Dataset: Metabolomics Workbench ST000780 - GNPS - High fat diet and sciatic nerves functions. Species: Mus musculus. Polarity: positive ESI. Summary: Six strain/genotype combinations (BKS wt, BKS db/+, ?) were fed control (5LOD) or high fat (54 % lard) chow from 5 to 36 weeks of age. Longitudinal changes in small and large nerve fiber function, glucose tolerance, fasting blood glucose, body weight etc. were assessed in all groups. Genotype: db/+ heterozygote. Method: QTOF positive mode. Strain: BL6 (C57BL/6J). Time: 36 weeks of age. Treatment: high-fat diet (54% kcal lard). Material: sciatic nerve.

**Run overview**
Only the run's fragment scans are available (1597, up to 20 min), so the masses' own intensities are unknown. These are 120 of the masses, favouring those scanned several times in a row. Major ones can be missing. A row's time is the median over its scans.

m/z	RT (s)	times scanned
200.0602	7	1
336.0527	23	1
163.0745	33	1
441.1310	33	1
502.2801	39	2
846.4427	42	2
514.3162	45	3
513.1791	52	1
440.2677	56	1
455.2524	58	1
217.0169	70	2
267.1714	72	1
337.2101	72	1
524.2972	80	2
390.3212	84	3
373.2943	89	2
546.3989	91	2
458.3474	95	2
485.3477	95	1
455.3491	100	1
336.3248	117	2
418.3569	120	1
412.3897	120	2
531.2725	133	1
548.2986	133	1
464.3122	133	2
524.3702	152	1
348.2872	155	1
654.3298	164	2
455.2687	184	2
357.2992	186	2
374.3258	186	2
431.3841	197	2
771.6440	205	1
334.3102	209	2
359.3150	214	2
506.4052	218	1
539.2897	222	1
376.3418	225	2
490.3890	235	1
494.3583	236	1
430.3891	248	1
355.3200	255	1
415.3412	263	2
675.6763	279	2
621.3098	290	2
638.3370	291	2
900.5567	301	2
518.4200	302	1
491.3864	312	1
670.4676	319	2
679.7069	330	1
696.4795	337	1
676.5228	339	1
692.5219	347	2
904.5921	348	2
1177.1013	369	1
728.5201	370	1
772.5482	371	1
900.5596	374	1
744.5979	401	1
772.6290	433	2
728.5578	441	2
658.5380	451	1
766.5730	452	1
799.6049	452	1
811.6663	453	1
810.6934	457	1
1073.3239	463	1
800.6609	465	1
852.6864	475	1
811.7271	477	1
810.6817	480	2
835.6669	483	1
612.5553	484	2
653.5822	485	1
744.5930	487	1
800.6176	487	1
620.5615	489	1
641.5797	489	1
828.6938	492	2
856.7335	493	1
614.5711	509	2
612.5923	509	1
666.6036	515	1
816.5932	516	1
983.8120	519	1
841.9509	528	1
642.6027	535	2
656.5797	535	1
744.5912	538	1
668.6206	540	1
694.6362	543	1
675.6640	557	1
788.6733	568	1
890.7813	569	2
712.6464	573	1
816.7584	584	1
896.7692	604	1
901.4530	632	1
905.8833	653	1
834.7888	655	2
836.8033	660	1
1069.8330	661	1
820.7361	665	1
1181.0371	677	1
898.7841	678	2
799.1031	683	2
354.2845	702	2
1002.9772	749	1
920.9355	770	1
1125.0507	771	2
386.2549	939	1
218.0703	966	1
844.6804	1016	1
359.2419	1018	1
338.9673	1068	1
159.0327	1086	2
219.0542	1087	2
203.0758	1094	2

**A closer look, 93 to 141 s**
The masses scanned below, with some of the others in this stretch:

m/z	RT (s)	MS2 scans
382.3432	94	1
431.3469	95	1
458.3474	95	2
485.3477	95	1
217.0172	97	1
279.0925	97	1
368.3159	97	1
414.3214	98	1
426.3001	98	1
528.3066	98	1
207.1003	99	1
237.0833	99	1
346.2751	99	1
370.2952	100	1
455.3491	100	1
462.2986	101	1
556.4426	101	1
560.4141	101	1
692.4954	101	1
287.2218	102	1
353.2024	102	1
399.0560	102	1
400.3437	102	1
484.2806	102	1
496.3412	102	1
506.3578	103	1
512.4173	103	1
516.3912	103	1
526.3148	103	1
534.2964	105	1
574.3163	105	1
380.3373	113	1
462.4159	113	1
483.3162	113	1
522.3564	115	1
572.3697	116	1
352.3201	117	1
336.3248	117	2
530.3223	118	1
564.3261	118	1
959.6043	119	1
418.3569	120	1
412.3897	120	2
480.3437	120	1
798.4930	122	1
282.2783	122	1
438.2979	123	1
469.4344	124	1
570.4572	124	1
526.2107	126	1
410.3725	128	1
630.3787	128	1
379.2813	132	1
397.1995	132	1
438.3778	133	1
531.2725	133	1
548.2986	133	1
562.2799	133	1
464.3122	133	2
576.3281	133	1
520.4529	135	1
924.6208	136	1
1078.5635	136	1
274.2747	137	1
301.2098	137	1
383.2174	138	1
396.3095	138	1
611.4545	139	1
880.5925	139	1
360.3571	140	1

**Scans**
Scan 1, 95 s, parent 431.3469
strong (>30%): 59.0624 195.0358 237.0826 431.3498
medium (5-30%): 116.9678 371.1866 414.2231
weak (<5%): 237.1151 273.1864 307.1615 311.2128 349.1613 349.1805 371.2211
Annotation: The ion is C23H47N2O5+. Another ion of the same compound would help confirm this. Much of the strong signal is not assigned to this ion.

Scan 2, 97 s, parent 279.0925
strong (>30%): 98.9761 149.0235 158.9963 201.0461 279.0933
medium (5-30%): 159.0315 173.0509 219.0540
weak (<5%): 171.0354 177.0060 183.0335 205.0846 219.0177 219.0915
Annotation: The ion is C18H16OP+. Much of the strong signal is not assigned to this ion.

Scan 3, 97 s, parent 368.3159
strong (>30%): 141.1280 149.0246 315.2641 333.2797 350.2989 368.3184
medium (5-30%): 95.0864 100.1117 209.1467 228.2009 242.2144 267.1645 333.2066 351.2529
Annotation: Best ion formula, uncertain: C22H42NO3+.

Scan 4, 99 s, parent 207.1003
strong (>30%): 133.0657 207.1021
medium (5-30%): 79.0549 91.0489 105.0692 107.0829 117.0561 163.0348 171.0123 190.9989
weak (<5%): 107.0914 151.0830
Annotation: Best ion formula, uncertain: C12H15O3+. This spectrum alone may not be enough to confirm it. Estimated probability 0.55.
Annotated peaks:
207.1021 C12H15O3+ (precursor)
133.0657 C9H9O+
105.0692 C8H9+
79.0549 C6H7+

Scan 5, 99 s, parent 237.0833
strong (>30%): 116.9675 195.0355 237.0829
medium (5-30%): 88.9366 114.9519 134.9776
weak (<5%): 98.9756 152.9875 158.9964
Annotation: Reads as inorganic or metal-containing ion. Estimated probability 0.93.

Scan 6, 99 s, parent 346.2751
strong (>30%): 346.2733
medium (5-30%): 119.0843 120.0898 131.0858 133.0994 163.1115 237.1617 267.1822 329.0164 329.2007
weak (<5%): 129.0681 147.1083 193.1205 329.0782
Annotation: Best ion formula, uncertain: C22H36NO2+. A better scan would help confirm this.

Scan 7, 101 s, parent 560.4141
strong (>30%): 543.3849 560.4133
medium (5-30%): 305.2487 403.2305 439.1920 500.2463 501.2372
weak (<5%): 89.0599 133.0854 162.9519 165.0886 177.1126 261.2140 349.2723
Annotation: Best ion formula, uncertain: C30H58NO8+. A better scan would help confirm this.

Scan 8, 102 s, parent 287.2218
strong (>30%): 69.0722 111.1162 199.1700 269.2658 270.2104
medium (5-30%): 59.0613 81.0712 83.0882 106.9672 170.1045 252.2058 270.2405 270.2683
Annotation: Likely formula C16H30O4 ([M+H]+, ion C16H31O4+).

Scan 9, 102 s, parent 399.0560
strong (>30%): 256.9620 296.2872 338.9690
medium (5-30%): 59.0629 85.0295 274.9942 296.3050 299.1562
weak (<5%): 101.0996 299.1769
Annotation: Reads as inorganic or metal-containing ion. Estimated probability 0.80.

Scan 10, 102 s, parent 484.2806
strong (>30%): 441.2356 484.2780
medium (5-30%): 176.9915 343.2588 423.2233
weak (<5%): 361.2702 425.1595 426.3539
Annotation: Best ion formula, uncertain: C23H44NNaO6P+. A better scan would help confirm this.

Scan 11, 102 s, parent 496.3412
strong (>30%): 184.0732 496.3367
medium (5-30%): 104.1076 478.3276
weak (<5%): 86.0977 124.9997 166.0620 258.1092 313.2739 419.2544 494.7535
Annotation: Lipid: LPC 16:0 (C24H50NO7P, [M+H]+).
Annotated peaks:
496.3367 C24H51NO7P+ (precursor)
478.3276 C24H49NO6P+
313.2739 C19H37O3+
184.0732 C5H15NO4P+
124.9997 C2H6O4P+
104.1076 C5H14NO+

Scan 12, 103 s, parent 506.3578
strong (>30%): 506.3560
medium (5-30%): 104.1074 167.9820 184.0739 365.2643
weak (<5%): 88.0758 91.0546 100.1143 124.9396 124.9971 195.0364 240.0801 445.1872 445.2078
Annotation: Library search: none. Formula: undetermined. Small ions: 104.1074 C5H14NO+, 91.0546 C7H7+, 88.0758 C4H10NO+. Possible markers: 104.1074 (choline).

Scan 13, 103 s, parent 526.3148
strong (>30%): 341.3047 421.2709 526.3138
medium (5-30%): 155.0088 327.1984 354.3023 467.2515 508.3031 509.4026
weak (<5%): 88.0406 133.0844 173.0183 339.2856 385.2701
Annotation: Tentatively the lipid LPS 18:0 (C24H48NO9P, [M+H]+). Estimated probability 0.64.
Annotated peaks:
526.3138 C24H49NO9P+ (precursor)
508.3031 C24H47NO8P+
421.2709 C21H42O6P+
354.3023 C21H40NO3+
341.3047 C21H41O3+

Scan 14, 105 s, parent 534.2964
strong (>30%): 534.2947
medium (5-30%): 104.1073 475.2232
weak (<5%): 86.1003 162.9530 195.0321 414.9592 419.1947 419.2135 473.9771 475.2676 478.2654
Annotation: Comes out with scan 11, and together they fit one molecule, C24H50NO7P, as [M+H]+ there and [M+K]+ here. That would make the ion C24H50KNO7P+.
Annotated peaks:
534.2947 C24H50KNO7P+ (precursor)
475.2232 C21H41KO7P+
419.1947 C18H37KO6P+
104.1073 C5H14NO+

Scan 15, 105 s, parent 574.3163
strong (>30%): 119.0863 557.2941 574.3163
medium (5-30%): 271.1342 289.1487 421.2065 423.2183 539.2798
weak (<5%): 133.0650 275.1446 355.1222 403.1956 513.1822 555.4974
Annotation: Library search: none. Formula: undetermined. Losses from the precursor: NH3 to 557.2941. Small ions: 119.0863 C9H11+.

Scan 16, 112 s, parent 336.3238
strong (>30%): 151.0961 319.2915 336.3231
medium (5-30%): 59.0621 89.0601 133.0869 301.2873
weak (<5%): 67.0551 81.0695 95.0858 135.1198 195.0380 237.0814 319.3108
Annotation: Best ion formula, uncertain: C22H42NO+. A better scan would help confirm this. Much of the strong signal is not assigned to this ion.

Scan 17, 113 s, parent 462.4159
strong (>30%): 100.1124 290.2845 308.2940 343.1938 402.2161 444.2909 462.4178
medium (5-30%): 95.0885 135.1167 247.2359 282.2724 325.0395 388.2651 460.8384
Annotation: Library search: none. Formula: undetermined. Small ions: 135.1167 C10H15+, 100.1124 C6H14N+.

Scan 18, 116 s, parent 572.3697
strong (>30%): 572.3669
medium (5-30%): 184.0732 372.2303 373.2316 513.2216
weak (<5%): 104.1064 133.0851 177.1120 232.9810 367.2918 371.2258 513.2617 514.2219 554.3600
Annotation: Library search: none. Formula: undetermined. Losses from the precursor: H2O to 554.3600. Small ions: 104.1064 C5H14NO+. Possible markers: 104.1064 (choline).

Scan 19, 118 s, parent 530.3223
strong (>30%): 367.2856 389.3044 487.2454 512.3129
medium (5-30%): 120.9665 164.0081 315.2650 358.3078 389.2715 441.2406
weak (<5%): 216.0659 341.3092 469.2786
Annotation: lysophosphatidylethanolamine; LPE 22:4; C27H48NO7P; [M+H]+.
Annotated peaks:
512.3129 C27H47NO6P+
441.2406 C23H38O6P+
389.3044 C25H41O3+
389.2715 C24H37O4+
367.2856 C22H39O4+

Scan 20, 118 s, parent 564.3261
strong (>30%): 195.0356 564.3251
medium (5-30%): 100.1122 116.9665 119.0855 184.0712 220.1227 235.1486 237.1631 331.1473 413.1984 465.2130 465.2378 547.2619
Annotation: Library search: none. Formula: undetermined. Small ions: 119.0855 C9H11+, 100.1122 C6H14N+.

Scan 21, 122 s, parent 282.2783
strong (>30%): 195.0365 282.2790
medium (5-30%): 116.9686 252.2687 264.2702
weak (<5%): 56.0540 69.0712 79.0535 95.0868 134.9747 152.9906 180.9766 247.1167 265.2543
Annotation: Best ion formula, uncertain: C18H36NO+. This spectrum alone may not be enough to confirm it.

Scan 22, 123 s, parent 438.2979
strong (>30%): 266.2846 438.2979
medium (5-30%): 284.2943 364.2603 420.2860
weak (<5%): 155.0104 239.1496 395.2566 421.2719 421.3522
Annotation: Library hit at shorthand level: LPE O-16:1 | C21H44NO6P | [M+H]+. The chain is known only by its carbons and double bonds.
Annotated peaks:
438.2979 C21H45NO6P+ (precursor)
420.2860 C21H43NO5P+
364.2603 C18H39NO4P+
284.2943 C18H38NO+
266.2846 C18H36N+
155.0104 C3H8O5P+

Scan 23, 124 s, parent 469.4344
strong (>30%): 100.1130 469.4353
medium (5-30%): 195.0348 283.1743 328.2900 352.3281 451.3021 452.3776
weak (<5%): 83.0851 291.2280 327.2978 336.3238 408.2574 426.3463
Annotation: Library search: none. Formula candidates: C28H57N2O3+ 0.08. Small ions: 100.1130 C6H14N+.

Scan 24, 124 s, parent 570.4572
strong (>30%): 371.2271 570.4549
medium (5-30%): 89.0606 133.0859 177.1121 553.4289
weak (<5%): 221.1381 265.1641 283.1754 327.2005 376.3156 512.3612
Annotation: Likely formula C29H60O9 ([M+NH4]+, ion C29H64NO9+). Estimated probability 0.96. Likely class: Organooxygen compounds.
Annotated peaks:
570.4549 C29H64NO9+ (precursor)
553.4289 C29H61O9+
371.2271 C16H35O9+
327.2005 C14H31O8+
221.1381 C10H21O5+
177.1121 C8H17O4+
133.0859 C6H13O3+
89.0606 C4H9O2+
Ranked candidates for C29H60O9 [M+NH4]+:
CCCCCCCCCCCC(C)OCCOCCOCCOCCOCCOCCOCCOCCO, p=0.23
CCCCCCCCCCCCCOCCOCCOCCOCCOCCOCCOCCOCCO, p=0.06
CCCCCCC(CCCCCC)OCCOCCOCCOCCOCCOCCOCCOCCO (in silico), p=0.03
none of these, p=0.68

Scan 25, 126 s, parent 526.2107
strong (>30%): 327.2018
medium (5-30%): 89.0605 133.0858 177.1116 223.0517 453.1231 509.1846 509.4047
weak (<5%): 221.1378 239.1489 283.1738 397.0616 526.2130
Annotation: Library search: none. Formula candidates: C25H36NO9S+ 0.26. Losses from the precursor: NH3 to 509.1846. Small ions: 89.0605 C4H9O2+.

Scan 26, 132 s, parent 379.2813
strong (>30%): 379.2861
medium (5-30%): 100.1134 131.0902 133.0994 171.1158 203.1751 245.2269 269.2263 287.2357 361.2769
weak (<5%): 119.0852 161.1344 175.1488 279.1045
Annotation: Tentatively the lipid MG 20:4 (C23H38O4, [M+H]+).

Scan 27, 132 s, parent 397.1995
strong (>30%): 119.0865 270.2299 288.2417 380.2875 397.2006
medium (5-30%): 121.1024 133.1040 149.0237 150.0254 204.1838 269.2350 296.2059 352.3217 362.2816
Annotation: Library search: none. Formula: undetermined. Small ions: 121.1024 C9H13+, 119.0865 C9H11+.

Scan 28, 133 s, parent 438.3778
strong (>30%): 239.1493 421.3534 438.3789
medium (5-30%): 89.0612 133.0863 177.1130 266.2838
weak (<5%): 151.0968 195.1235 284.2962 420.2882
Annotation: Likely formula C23H48O6 ([M+NH4]+, ion C23H52NO6+). Estimated probability 0.98. Likely class: Organooxygen compounds.
Annotated peaks:
438.3789 C23H52NO6+ (precursor)
421.3534 C23H49O6+
239.1493 C10H23O6+
Ranked candidates for C23H48O6 [M+NH4]+:
2-[2-[2-[2-(2-tridecoxyethoxy)ethoxy]ethoxy]ethoxy]ethanol, CCCCCCCCCCCCCOCCOCCOCCOCCOCCO, p=0.20
CCCCCCCCCCCC(C)OCCOCCOCCOCCOCCO (in silico), p=0.08
CC(C)CC(C)CCCC(C)CCOCCOCCOCCOCCOCCO, p=0.03
none of these, p=0.69

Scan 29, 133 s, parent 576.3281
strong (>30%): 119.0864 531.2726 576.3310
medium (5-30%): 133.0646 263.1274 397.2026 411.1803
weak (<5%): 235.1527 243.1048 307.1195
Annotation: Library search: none. Formula: undetermined. Losses from the precursor: C2H7N to 531.2726. Small ions: 119.0864 C9H11+.

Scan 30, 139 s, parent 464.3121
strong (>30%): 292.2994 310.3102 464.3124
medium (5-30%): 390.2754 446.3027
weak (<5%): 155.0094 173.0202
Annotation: Lipid LPE O-18:2 (C23H46NO6P, [M+H]+); chains and positions are not fixed. Estimated probability 0.95.
Annotated peaks:
464.3124 C23H47NO6P+ (precursor)
446.3027 C23H45NO5P+
390.2754 C20H41NO4P+
310.3102 C20H40NO+
292.2994 C20H38N+

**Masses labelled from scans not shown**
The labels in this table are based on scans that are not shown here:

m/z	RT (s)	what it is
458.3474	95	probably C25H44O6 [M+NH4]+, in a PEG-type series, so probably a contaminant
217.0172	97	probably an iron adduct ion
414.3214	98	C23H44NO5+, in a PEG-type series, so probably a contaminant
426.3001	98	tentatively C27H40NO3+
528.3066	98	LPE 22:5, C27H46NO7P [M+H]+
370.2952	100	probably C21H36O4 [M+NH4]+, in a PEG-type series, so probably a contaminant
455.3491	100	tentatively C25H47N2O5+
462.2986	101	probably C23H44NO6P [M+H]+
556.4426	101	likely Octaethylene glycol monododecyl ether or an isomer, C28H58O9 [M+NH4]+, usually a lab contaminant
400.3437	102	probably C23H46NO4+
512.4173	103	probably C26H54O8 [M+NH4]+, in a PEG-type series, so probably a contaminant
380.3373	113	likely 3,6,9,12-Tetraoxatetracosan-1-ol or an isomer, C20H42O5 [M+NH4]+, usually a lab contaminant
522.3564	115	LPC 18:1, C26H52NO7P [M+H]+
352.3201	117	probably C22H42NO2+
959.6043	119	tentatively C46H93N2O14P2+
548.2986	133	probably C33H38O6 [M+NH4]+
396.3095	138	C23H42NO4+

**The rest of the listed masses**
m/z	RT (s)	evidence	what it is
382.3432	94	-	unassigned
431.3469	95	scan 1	probably C23H47N2O5+ (the spectrum may be mixed)
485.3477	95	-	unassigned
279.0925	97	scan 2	probably C18H16OP+ (the spectrum may be mixed)
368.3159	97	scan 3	tentatively C22H42NO3+
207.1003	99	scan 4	tentatively C12H15O3+
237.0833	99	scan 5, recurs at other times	probably an inorganic or metal-containing ion (perhaps background, or a peak's tail)
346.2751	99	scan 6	tentatively C22H36NO2+
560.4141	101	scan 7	tentatively C30H58NO8+
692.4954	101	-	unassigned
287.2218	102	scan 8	probably C16H30O4 [M+H]+
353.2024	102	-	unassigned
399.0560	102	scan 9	probably an inorganic or metal-containing ion
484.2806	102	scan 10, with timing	probably [M+Na]+ of the molecule that gives 462.2986 (C23H44NO6P)
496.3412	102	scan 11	LPC 16:0, C24H50NO7P [M+H]+
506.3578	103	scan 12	unassigned
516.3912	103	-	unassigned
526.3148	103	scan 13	tentatively LPS 18:0, C24H48NO9P [M+H]+
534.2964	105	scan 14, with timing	probably [M+K]+ of the molecule that gives 496.3412 (LPC 16:0)
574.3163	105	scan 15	unassigned
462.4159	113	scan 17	unassigned
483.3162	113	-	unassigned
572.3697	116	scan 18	unassigned
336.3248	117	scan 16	tentatively C22H42NO+ (the spectrum may be mixed)
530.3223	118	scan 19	LPE 22:4, C27H48NO7P [M+H]+
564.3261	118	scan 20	unassigned
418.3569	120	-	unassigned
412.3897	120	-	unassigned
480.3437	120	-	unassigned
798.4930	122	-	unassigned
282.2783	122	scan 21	tentatively C18H36NO+
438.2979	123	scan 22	putatively LPE O-16:1, C21H44NO6P [M+H]+
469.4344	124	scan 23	unassigned
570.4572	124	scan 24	probably C29H60O9 [M+NH4]+
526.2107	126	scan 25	unassigned
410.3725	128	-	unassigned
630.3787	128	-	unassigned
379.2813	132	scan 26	tentatively MG 20:4, C23H38O4 [M+H]+
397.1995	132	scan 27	unassigned
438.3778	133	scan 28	probably C23H48O6 [M+NH4]+
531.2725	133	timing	probably [M+H]+ of the molecule that gives 548.2986 (C33H38O6)
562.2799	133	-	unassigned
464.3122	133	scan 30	LPE O-18:2, C23H46NO6P [M+H]+
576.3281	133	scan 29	unassigned
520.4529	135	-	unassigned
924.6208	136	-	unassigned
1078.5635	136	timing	probably [2M+NH4]+ of the molecule that gives 548.2986 (C33H38O6)
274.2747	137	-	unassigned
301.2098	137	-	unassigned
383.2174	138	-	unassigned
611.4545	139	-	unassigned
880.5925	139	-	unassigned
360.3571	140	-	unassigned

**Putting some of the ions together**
- At 101 s, 2 masses probably come from one molecule, C23H44NO6P: 462.2986 [M+H]+ and 484.2806 [M+Na]+.
- At 102 s, 2 masses probably come from one molecule, LPC 16:0 (C24H50NO7P): 496.3412 [M+H]+ and 534.2964 [M+K]+.
- At 133 s, 3 masses probably come from one molecule, C33H38O6: 548.2986 [M+NH4]+, 531.2725 [M+H]+ and 1078.5635 [2M+NH4]+.